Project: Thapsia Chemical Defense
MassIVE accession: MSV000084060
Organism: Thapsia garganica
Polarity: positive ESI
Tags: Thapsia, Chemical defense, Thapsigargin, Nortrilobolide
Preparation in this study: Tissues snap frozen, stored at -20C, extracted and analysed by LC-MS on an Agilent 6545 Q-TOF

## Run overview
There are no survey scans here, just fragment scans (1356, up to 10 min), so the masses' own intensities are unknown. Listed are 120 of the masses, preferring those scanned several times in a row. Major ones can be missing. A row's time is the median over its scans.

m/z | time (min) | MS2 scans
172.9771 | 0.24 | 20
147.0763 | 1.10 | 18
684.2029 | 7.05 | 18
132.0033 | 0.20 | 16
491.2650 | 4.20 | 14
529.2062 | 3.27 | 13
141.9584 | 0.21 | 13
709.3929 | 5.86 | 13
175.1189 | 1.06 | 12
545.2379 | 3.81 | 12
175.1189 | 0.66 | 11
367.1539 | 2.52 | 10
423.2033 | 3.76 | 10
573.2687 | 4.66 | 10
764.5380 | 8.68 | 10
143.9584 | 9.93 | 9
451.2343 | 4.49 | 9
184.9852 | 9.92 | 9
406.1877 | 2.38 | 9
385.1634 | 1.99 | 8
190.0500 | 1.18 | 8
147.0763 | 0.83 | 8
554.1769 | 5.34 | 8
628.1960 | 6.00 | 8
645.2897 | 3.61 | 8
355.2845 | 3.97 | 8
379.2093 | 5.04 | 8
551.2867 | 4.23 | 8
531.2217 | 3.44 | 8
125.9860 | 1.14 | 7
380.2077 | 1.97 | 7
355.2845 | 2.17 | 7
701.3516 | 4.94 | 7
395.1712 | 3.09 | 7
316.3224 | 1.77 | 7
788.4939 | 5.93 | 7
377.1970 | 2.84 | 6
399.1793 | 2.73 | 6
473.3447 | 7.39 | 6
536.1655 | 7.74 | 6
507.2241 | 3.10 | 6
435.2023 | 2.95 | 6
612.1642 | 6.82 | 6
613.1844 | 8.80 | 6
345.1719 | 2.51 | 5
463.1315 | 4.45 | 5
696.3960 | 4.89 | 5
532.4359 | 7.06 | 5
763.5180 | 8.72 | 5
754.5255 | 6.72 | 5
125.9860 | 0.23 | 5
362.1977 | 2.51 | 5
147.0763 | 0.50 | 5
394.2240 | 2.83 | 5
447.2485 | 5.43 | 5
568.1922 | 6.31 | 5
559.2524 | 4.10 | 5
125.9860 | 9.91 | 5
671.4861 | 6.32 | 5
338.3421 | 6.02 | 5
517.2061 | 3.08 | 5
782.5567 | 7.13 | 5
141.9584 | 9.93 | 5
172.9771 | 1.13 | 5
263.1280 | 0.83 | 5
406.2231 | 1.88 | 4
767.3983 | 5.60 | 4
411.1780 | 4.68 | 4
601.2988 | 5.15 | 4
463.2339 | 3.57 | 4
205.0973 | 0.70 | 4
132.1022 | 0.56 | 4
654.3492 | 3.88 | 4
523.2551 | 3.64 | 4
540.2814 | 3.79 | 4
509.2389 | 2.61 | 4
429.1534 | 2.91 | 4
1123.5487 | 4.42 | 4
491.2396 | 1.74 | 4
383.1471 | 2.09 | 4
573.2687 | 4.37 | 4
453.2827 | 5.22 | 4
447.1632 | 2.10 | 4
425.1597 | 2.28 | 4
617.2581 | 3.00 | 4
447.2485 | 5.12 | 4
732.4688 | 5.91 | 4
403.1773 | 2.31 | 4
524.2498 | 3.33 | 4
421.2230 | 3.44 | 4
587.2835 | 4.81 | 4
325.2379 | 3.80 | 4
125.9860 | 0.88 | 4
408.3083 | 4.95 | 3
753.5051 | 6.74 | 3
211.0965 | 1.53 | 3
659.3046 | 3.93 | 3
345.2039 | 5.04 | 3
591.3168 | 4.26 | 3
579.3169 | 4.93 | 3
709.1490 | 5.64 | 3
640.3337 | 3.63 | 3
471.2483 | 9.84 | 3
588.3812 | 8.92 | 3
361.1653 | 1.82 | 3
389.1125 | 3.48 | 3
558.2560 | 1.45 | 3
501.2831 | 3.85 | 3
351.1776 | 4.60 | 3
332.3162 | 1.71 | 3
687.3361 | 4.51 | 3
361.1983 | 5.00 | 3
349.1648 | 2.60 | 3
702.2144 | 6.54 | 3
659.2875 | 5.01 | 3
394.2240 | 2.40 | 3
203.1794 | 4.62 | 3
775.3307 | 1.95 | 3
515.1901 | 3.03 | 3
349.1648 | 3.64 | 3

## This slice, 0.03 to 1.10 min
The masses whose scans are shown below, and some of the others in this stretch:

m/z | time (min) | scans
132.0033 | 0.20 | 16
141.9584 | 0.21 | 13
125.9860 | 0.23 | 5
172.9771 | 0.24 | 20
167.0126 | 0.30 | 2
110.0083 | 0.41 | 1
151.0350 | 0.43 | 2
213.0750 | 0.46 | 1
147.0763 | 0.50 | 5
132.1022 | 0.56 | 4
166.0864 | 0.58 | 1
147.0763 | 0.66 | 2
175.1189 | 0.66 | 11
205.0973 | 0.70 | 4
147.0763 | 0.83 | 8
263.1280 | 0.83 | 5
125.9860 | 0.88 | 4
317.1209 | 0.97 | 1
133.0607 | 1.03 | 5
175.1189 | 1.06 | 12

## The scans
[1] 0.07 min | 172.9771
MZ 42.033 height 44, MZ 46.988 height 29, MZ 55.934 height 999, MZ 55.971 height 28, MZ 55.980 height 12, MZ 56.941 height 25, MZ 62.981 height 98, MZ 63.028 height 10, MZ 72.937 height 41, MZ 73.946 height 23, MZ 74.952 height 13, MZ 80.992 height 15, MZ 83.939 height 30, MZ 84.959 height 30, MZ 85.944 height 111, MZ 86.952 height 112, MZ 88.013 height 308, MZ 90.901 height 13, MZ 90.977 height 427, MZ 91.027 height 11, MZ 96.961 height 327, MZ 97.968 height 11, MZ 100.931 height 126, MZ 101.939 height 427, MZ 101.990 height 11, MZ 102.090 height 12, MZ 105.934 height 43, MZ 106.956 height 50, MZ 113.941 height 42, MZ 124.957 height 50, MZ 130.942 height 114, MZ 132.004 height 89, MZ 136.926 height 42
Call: Likely inorganic or metal-containing ion.

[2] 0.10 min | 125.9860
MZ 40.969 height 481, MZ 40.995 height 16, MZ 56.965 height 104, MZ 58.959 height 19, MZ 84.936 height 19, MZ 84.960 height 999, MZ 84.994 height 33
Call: Likely inorganic or metal-containing ion.

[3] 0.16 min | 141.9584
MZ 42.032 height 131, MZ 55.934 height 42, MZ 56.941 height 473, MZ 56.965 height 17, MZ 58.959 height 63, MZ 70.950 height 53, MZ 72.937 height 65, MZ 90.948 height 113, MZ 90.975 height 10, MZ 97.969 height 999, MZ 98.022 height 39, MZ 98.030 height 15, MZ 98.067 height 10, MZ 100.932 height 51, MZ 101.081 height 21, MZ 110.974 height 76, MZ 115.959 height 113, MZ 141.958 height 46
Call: Likely inorganic or metal-containing ion.

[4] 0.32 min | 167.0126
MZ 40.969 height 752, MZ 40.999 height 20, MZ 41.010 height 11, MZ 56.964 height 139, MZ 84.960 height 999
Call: Likely inorganic or metal-containing ion.

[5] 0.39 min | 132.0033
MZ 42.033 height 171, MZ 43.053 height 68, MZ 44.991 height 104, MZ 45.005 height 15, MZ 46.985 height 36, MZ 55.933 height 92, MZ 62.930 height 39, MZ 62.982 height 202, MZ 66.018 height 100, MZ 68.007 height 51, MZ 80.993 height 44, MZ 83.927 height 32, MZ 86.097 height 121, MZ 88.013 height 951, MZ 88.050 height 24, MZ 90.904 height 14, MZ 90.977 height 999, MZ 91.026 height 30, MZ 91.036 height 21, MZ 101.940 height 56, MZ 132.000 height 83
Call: Reads as salt cluster ion (C3H4NO2Na2+). This scan alone may not settle the call.

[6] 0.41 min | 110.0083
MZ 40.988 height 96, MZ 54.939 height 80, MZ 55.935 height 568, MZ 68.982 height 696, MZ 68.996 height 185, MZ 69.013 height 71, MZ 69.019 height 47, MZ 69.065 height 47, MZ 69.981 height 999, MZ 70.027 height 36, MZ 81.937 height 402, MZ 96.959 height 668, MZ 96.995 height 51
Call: Best ion formula, uncertain: CH4NO5+. This scan alone may not settle the call. Much of the strong signal is not assigned to this ion.

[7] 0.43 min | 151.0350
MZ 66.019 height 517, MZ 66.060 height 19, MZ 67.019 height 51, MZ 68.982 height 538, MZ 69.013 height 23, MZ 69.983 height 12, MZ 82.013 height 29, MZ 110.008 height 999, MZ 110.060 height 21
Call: Best ion formula, uncertain: C3H7N2O5+. This ion alone may not settle the call.
Annotated peaks:
110.008 = CH4NO5+ (C2H3N lost)

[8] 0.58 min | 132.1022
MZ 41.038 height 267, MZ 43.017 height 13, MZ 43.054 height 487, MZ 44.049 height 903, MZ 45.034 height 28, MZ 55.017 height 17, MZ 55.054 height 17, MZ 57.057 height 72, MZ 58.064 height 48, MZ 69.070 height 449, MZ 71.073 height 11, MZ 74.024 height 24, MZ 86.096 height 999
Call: Tentatively Isoleucine, CCC(C)C(N)C(=O)O or a related isomer (C6H13NO2, [M+H]+). Likely class: Carboxylic acids and derivatives.
Annotated peaks:
86.096 = C5H12N+ (CH2O2 lost)
69.070 = C5H9+ (CH5NO2 lost)
58.064 = C3H8N+ (C3H6O2 lost)
44.049 = C2H6N+ (C4H8O2 lost)
43.054 = C3H7+ (C3H7NO2 lost)
41.038 = C3H5+ (C3H9NO2 lost)

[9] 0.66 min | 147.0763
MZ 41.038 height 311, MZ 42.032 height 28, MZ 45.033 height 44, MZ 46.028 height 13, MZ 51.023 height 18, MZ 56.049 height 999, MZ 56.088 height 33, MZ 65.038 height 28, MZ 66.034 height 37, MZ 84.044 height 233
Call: [M+H]+ of C5H10N2O3, probably Glutamine, NC(=O)CCC(N)C(=O)O. Likely class: Carboxylic acids and derivatives.
Chance of each structure for C5H10N2O3 [M+H]+:
Glutamine, NC(=O)CCC(N)C(=O)O (0.88)
other (0.12)
Annotated peaks:
84.044 = C4H6NO+ (CH5NO2 lost)
56.049 = C3H6N+ (C2H5NO3 lost)
45.033 = C2H5O+
41.038 = C3H5+

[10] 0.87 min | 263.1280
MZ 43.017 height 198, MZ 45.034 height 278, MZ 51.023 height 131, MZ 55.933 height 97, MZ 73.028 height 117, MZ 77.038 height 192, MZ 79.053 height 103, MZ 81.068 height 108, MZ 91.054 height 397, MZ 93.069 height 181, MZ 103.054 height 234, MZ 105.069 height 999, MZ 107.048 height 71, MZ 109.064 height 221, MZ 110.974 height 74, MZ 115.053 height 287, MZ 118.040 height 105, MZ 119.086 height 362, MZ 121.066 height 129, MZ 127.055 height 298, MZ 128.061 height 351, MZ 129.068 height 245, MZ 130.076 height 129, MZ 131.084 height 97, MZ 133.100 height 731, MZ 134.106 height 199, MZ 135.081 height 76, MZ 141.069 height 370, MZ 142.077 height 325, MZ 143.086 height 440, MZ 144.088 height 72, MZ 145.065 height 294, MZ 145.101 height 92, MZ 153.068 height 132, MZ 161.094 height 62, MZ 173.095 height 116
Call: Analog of 5,8-Dihydroxy-3,5,8-trimethyl-4a,5,6,7,7a,8,9,9a-octahydroazuleno[6,5-b]furan-2(4H)-one (CC1=C2CC3C(CCC3(C)O)C(C)(O)CC2OC1=O); mass difference -4.0313, -H4. So [M+H]+ of C15H18O4. Treat the relationship as a lead only.
Annotated peaks:
173.095 = C12H13O+ (C3H6O3 lost)
145.101 = C11H13+
145.065 = C10H9O+
143.086 = C11H11+
142.077 = C11H10+•
141.069 = C11H9+
133.100 = C10H13+
129.068 = C10H9+
128.061 = C10H8+•
127.055 = C10H7+
121.066 = C8H9O+
119.086 = C9H11+
115.053 = C9H7+
109.064 = C7H9O+
105.069 = C8H9+
103.054 = C8H7+
93.069 = C7H9+
91.054 = C7H7+
77.038 = C6H5+
51.023 = C4H3+
43.017 = C2H3O+

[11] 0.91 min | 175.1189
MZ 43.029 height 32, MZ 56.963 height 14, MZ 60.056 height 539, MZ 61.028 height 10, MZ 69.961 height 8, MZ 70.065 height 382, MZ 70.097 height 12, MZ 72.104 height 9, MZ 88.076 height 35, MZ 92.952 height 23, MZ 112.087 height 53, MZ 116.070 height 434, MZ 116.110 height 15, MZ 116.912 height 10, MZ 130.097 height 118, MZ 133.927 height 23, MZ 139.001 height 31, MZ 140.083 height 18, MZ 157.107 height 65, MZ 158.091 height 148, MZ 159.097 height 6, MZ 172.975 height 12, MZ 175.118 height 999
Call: Level 2: Arginine | C6H14N4O2 | [M+H]+ | N=C(N)NCCCC(N)C(=O)O. (Organic acids and derivatives > Carboxylic acids and derivatives).
Annotated peaks:
175.118 = C6H15N4O2+ precursor
158.091 = C6H12N3O2+ (NH3 lost)
157.107 = C6H13N4O+ (H2O lost)
130.097 = C5H12N3O+ (CH3NO lost)
116.070 = C5H10NO2+ (CH5N3 lost)
112.087 = C5H10N3+ (CH5NO2 lost)
70.065 = C4H8N+

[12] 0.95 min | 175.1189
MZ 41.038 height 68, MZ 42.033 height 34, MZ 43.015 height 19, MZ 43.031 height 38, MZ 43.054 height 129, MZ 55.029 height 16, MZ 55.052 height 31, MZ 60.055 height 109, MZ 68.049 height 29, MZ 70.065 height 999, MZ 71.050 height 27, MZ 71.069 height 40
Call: Arginine, C6H14N4O2, [M+H]+, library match (level 2). SMILES N=C(N)NCCCC(N)C(=O)O. Compound class: Organic acids and derivatives / Carboxylic acids and derivatives.
Annotated peaks:
70.065 = C4H8N+
43.054 = C3H7+
41.038 = C3H5+

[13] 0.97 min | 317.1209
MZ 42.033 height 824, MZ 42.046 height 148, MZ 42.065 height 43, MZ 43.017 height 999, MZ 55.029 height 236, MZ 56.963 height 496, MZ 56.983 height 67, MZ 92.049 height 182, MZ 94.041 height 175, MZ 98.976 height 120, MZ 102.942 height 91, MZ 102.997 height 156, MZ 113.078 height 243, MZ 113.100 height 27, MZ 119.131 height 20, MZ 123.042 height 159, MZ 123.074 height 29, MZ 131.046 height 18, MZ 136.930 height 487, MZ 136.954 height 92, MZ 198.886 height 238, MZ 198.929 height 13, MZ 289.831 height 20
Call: Best ion formula, uncertain: C12H22NaO8+. This scan alone may not settle the call. Much of the strong signal is not assigned to this ion.

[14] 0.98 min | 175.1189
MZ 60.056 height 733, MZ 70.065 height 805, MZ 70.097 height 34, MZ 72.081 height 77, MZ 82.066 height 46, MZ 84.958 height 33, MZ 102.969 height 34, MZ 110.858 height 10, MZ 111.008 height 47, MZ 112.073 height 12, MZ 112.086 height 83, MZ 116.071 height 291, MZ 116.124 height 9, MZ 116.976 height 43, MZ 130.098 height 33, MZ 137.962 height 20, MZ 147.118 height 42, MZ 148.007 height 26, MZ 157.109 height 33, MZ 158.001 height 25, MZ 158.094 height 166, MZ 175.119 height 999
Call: [M+H]+, C6H14N4O2, N=C(N)NCCCC(N)C(=O)O, Arginine [level 2] Stereochemistry is not determined. Belongs to Organic acids and derivatives / Carboxylic acids and derivatives.
Annotated peaks:
175.119 = C6H15N4O2+ precursor
157.109 = C6H13N4O+ (H2O lost)
130.098 = C5H12N3O+ (CH3NO lost)
116.071 = C5H10NO2+ (CH5N3 lost)
112.086 = C5H10N3+ (CH5NO2 lost)
72.081 = C4H10N+
70.065 = C4H8N+

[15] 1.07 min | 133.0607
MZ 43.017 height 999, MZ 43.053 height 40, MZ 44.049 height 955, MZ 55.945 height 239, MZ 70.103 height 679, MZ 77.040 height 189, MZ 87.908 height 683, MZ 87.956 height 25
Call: Ion C4H9N2O3+, likely [M+H]+ of C4H8N2O3; structure open.
Annotated peaks:
44.049 = C2H6N+ (C2H3NO3 lost)
43.017 = C2H3O+ (C2H6N2O2 lost)

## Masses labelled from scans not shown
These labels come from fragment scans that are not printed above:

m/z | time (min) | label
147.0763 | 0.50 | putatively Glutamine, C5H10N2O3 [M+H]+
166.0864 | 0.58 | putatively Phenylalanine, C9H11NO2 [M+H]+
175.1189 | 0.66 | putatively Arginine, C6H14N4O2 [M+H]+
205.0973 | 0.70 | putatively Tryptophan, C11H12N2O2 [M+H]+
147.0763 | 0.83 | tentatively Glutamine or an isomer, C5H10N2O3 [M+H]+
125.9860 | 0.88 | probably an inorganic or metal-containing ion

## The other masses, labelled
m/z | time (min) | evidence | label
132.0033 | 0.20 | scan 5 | probably a salt cluster ion
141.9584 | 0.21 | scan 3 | probably an inorganic or metal-containing ion
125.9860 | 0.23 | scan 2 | probably an inorganic or metal-containing ion
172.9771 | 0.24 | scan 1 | probably an inorganic or metal-containing ion
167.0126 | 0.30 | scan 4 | probably an inorganic or metal-containing ion
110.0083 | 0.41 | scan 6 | tentatively CH4NO5+ (the spectrum may be mixed)
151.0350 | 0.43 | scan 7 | tentatively C3H7N2O5+
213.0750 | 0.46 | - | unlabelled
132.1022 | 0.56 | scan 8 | tentatively Isoleucine or an isomer, C6H13NO2 [M+H]+
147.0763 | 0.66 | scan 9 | likely Glutamine, C5H10N2O3 [M+H]+
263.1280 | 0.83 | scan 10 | probably C15H18O4 [M+H]+
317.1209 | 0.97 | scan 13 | tentatively C12H22NaO8+ (the spectrum may be mixed)
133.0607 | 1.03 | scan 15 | probably C4H8N2O3 [M+H]+
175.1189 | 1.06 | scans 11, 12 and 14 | putatively Arginine, C6H14N4O2 [M+H]+